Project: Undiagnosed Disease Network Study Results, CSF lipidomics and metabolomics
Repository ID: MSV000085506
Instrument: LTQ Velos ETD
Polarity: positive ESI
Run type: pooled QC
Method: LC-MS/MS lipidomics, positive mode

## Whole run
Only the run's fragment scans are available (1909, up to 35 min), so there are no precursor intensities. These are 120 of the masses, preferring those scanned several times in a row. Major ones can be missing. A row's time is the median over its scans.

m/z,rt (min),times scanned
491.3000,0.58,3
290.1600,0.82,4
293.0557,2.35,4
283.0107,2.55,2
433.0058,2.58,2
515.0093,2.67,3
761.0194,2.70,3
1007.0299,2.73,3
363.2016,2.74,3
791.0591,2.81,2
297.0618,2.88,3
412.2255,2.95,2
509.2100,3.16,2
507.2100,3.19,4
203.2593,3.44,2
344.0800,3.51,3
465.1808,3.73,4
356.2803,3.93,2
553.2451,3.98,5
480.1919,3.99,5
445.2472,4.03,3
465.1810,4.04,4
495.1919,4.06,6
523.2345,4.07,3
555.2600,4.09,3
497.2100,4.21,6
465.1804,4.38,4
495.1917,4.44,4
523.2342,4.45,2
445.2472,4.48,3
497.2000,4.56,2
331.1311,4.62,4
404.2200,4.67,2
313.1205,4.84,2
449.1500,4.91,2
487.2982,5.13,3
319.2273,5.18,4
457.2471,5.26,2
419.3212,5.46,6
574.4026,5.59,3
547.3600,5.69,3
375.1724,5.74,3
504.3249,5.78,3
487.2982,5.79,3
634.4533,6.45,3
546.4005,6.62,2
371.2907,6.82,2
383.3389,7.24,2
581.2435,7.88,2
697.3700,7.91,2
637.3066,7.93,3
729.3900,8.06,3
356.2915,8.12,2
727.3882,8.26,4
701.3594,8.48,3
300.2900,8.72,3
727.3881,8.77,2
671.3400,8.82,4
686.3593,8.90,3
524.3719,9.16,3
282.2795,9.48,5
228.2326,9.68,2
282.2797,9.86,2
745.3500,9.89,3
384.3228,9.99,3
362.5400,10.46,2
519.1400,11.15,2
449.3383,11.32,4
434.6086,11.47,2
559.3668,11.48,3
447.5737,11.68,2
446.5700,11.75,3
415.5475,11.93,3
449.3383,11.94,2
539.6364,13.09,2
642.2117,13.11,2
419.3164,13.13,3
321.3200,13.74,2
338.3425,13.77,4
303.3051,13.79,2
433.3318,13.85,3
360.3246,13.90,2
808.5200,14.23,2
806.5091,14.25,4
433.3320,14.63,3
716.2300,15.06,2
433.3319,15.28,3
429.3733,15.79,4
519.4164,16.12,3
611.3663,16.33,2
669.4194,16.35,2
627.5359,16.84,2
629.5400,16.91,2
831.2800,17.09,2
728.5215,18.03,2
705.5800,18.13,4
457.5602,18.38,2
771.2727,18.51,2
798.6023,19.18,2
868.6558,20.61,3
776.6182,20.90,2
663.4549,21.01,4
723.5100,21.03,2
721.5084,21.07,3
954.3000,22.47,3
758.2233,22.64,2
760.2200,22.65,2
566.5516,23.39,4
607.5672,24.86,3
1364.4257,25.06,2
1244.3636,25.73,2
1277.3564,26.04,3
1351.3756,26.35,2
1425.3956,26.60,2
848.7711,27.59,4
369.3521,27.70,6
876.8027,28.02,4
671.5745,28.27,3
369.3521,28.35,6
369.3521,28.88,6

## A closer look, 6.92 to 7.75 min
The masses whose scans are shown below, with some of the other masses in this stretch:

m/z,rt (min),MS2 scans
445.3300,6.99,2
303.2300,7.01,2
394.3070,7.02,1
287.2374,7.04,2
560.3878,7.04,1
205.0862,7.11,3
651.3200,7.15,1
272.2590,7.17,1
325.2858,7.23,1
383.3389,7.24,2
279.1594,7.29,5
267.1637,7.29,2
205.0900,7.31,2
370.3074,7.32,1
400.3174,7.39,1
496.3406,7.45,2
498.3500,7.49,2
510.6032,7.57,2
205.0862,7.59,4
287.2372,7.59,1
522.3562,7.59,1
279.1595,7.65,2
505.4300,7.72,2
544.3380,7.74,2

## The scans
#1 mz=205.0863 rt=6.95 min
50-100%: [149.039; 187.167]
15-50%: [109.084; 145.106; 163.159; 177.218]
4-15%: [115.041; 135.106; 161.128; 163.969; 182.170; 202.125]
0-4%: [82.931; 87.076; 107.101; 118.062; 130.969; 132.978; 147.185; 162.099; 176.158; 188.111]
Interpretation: Ion formula probably C12H13O3+. Much of the strong signal is not assigned to this ion.

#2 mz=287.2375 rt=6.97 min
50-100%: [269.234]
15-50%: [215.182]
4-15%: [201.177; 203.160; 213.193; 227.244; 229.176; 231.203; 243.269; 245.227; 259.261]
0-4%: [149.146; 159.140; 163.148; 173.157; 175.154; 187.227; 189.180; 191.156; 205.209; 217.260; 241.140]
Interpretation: Composition C20H31O+; not identified further. A better scan would help confirm this. Much of the strong signal is not assigned to this ion.

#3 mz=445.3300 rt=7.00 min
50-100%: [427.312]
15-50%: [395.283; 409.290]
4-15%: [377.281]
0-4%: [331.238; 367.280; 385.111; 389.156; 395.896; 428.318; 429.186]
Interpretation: Ion formula probably C28H45O4+. A better scan would help confirm this. Much of the strong signal is not assigned to this ion.

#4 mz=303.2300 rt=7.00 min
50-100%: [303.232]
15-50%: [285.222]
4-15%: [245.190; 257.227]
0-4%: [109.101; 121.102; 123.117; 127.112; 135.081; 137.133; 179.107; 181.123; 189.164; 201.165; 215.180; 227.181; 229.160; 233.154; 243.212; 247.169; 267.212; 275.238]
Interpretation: Ion formula probably C20H31O2+. (p = 0.80).
Peak formulas, by exact mass:
  303.232 C20H31O2+ (precursor)
  285.222 C20H29O+
  275.238 C19H31O+
  267.212 C20H27+
  257.227 C19H29+
  247.169 C16H23O2+
  245.190 C17H25O+
  243.212 C18H27+
  233.154 C15H21O2+
  229.160 C16H21O+
  227.181 C17H23+
  215.180 C16H23+
  201.165 C15H21+
  189.164 C14H21+
  181.123 C11H17O2+
  179.107 C11H15O2+
  137.133 C10H17+
  135.081 C9H11O+
  127.112 C8H15O+
  123.117 C9H15+
  121.102 C9H13+
  109.101 C8H13+

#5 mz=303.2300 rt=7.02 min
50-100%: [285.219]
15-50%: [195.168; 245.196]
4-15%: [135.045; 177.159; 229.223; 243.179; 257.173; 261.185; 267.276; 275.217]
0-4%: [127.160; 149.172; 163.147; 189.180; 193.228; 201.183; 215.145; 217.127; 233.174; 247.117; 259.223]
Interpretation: Ion formula probably C18H32NaO2+. (p = 0.66).
Peak formulas, by exact mass:
  285.219 C18H30NaO+

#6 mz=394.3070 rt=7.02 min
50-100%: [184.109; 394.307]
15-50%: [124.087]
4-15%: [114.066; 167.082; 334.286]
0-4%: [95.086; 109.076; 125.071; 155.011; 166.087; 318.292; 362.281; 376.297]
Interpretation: C22H40N3O3+; most likely C22H39N3O3 as [M+H]+. No structure assigned. (p = 0.99).
Chance of each structure for C22H39N3O3 [M+H]+:
  0.20 CCCCCCCCCCCCCC(=O)NC(Cc1cncn1C)C(=O)OC (in silico)
  0.80 none of these
Peak formulas, by exact mass:
  394.307 C22H40N3O3+ (precursor)
  376.297 C22H38N3O2+
  362.281 C21H36N3O2+
  334.286 C20H36N3O+
  184.109 C8H14N3O2+
  167.082 C8H11N2O2+
  166.087 C9H12NO2+
  124.087 C6H10N3+
  114.066 C4H8N3O+

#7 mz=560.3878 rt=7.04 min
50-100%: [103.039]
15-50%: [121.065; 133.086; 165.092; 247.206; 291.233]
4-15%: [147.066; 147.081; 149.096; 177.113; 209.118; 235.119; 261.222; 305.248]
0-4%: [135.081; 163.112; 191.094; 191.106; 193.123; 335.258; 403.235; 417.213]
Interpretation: Fragments with one fitting formula: 147.066 C6H11O4+, 133.086 C6H13O3+, 121.065 C8H9O+, 103.039 C4H7O3+. Possible markers: 133.086 (polyethylene glycol unit).

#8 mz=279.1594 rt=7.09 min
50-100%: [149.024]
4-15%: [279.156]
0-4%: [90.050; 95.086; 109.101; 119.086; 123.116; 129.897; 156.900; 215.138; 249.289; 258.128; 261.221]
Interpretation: Tentatively Dibutyl phthalate, CCCCOC(=O)c1ccccc1C(=O)OCCCC or a related isomer (C16H22O4, [M+H]+). (p = 0.52). Likely class: Benzene and substituted derivatives.
Peak formulas, by exact mass:
  149.024 C8H5O3+

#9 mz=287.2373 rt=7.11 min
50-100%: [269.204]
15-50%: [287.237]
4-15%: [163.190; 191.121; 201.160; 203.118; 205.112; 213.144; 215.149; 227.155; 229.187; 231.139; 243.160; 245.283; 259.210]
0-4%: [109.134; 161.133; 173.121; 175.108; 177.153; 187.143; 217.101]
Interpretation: Ion formula probably C20H31O+. A better scan would help confirm this. Much of the strong signal is not assigned to this ion.

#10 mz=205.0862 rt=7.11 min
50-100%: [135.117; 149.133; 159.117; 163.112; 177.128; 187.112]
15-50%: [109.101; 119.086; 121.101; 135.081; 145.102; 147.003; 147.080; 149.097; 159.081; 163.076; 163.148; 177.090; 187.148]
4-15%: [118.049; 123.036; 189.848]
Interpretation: Ion formula probably C12H13O3+. A better scan would help confirm this.

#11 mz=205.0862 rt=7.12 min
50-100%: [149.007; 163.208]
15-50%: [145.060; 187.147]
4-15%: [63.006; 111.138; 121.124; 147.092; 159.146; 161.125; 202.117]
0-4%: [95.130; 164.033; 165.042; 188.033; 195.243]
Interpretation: Ion formula probably C12H13O3+. A better scan would help confirm this. Much of the strong signal is not assigned to this ion.

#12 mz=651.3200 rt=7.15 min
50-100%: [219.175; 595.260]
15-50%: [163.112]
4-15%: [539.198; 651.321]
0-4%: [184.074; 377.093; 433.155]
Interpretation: Formula candidates: C28H52NaO15+ 0.72. The first would be C28H52O15 as [M+Na]+. Under C28H52NaO15+: fragments: 595.260 C24H44NaO15+, 539.198 C20H36NaO15+, 219.175 C15H23O+, 163.112 C11H15O+.

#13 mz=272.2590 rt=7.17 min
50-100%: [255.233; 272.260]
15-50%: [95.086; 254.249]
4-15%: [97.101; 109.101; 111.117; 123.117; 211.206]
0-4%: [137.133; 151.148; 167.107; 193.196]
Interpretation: Tentative: Myristoyl Ethanolamide (C16H33NO2, [M+H]+), CCCCCCCCCCCCCC(=O)NCCO, or a close isomer. In shorthand, NAE 14:0. Chain, branch and double-bond positions are not determined.
Peak formulas, by exact mass:
  272.260 C16H34NO2+ (precursor)
  255.233 C16H31O2+
  254.249 C16H32NO+
  211.206 C14H27O+
  123.117 C9H15+
  111.117 C8H15+
  109.101 C8H13+
  97.101 C7H13+
  95.086 C7H11+

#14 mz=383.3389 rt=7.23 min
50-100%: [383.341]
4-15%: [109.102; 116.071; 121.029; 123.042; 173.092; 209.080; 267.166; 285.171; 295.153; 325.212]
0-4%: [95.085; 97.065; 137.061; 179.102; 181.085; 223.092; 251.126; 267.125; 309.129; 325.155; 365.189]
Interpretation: Fragments with one fitting formula: 173.092 C7H13N2O3+, 137.061 C8H9O2+, 116.071 C5H10NO2+, 109.102 C8H13+, 97.065 C6H9O+.

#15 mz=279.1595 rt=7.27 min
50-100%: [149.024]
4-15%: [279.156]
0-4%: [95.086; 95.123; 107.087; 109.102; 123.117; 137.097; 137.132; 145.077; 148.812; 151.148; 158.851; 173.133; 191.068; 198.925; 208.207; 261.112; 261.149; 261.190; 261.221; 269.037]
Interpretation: Tentatively Dibutyl phthalate, CCCCOC(=O)c1ccccc1C(=O)OCCCC or a related isomer (C16H22O4, [M+H]+). (p = 0.51). Likely class: Benzene and substituted derivatives.
Peak formulas, by exact mass:
  149.024 C8H5O3+

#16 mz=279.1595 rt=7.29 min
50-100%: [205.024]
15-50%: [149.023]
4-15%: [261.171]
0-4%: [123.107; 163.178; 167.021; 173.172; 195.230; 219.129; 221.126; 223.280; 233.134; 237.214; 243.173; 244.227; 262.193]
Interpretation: Composition C16H23O4+; not identified further. A better scan would help confirm this. Much of the strong signal is not assigned to this ion.

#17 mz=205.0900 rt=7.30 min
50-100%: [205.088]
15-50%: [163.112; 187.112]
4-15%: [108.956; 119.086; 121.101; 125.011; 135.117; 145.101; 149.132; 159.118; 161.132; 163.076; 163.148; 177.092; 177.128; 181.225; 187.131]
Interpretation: Fragments with one fitting formula: 145.101 C11H13+.

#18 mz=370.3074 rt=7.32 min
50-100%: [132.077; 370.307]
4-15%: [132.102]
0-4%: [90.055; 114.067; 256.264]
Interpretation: C20H40N3O3+; most likely C20H39N3O3 as [M+H]+. No structure assigned. (p = 0.97).
Peak formulas, by exact mass:
  370.307 C20H40N3O3+ (precursor)
  132.102 C6H14NO2+
  132.077 C4H10N3O2+

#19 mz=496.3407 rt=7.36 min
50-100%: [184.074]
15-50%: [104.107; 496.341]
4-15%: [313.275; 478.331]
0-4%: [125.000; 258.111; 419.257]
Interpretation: lysophosphatidylcholine; LPC 16:0; C24H50NO7P; [M+H]+. Branching and the place of the chain on the backbone are not determined.
Peak formulas, by exact mass:
  496.341 C24H51NO7P+ (precursor)
  478.331 C24H49NO6P+
  313.275 C19H37O3+
  184.074 C5H15NO4P+
  104.107 C5H14NO+

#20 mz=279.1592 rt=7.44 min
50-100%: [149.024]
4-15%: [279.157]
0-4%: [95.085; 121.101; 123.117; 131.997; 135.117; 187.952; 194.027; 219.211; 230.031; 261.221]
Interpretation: Tentatively Dibutyl phthalate, CCCCOC(=O)c1ccccc1C(=O)OCCCC or a related isomer (C16H22O4, [M+H]+). (p = 0.52).
Peak formulas, by exact mass:
  279.157 C16H23O4+ (precursor)
  149.024 C8H5O3+

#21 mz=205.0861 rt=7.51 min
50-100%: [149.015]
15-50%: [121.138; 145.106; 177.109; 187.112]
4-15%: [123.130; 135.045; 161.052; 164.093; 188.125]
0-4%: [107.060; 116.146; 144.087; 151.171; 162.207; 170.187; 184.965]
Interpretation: Ion formula probably C12H13O3+. A better scan would help confirm this. Much of the strong signal is not assigned to this ion.

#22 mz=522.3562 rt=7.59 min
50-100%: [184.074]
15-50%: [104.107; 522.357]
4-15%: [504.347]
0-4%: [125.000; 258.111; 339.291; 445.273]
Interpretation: Fragments are those of a lysophosphatidylcholine. Mass fits LPC 18:1, C26H52NO7P, as [M+H]+. Double-bond position and branching are not determined.
Peak formulas, by exact mass:
  522.357 C26H53NO7P+ (precursor)
  504.347 C26H51NO6P+
  184.074 C5H15NO4P+
  104.107 C5H14NO+

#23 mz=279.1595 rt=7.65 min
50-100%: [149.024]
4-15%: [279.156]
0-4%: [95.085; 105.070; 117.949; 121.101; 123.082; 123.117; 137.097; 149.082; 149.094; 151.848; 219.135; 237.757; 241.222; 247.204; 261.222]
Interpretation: Tentatively Dibutyl phthalate, CCCCOC(=O)c1ccccc1C(=O)OCCCC or a related isomer (C16H22O4, [M+H]+). (p = 0.51). Likely class: Benzene and substituted derivatives.
Peak formulas, by exact mass:
  149.024 C8H5O3+

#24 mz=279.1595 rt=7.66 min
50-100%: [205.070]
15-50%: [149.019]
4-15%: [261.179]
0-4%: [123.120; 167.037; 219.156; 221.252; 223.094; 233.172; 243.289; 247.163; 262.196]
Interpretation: Composition C16H23O4+; not identified further. A better scan would help confirm this. Much of the strong signal is not assigned to this ion.

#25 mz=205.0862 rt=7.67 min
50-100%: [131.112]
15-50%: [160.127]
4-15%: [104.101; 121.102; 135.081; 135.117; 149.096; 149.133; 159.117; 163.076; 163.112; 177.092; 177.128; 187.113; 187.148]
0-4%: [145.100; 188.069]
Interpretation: Ion formula probably C12H13O3+. A better scan would help confirm this.

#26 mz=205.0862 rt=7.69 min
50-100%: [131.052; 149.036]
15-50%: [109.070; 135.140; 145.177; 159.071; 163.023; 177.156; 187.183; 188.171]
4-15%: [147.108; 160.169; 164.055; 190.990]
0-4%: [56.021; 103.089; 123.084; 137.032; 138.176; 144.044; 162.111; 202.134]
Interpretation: Ion formula probably C12H13O3+. A better scan would help confirm this. Much of the strong signal is not assigned to this ion.

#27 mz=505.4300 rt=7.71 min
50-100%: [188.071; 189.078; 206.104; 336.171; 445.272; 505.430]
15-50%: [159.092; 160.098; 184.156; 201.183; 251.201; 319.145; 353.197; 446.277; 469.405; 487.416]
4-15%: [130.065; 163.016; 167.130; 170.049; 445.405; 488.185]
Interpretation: Fragments with one fitting formula: 159.092 C10H11N2+, 130.065 C9H8N+. Possible markers: 159.092 (tryptophan immonium).

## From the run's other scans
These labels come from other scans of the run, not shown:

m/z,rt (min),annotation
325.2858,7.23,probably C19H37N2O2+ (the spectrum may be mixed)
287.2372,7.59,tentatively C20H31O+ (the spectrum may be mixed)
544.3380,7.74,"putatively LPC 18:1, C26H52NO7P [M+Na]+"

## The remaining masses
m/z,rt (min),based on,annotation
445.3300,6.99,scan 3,tentatively C28H45O4+ (the spectrum may be mixed)
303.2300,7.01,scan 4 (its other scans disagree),tentatively C20H31O2+
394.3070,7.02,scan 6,probably C22H39N3O3 [M+H]+
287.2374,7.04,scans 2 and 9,probably C20H31O+ (the spectrum may be mixed)
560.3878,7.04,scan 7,not assigned
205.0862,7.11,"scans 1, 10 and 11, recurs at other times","tentatively C12H13O3+ (the spectrum may be mixed) (perhaps background, or a peak's tail)"
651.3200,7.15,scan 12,not assigned
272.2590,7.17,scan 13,"tentatively Myristoyl Ethanolamide or an isomer, C16H33NO2 [M+H]+"
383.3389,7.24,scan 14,not assigned
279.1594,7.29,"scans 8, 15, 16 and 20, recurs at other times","tentatively Dibutyl phthalate or an isomer, C16H22O4 [M+H]+, usually a lab contaminant (perhaps background, or a peak's tail)"
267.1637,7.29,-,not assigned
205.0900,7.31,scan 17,not assigned
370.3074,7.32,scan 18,probably C20H39N3O3 [M+H]+
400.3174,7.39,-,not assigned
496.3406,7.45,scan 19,"LPC 16:0, C24H50NO7P [M+H]+"
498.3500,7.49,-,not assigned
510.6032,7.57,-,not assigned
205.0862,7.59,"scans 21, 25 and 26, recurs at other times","tentatively C12H13O3+ (the spectrum may be mixed) (perhaps background, or a peak's tail)"
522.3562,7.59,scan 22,"LPC 18:1, C26H52NO7P [M+H]+"
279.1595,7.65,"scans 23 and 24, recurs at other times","tentatively Dibutyl phthalate or an isomer, C16H22O4 [M+H]+, usually a lab contaminant (perhaps background, or a peak's tail)"
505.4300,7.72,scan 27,not assigned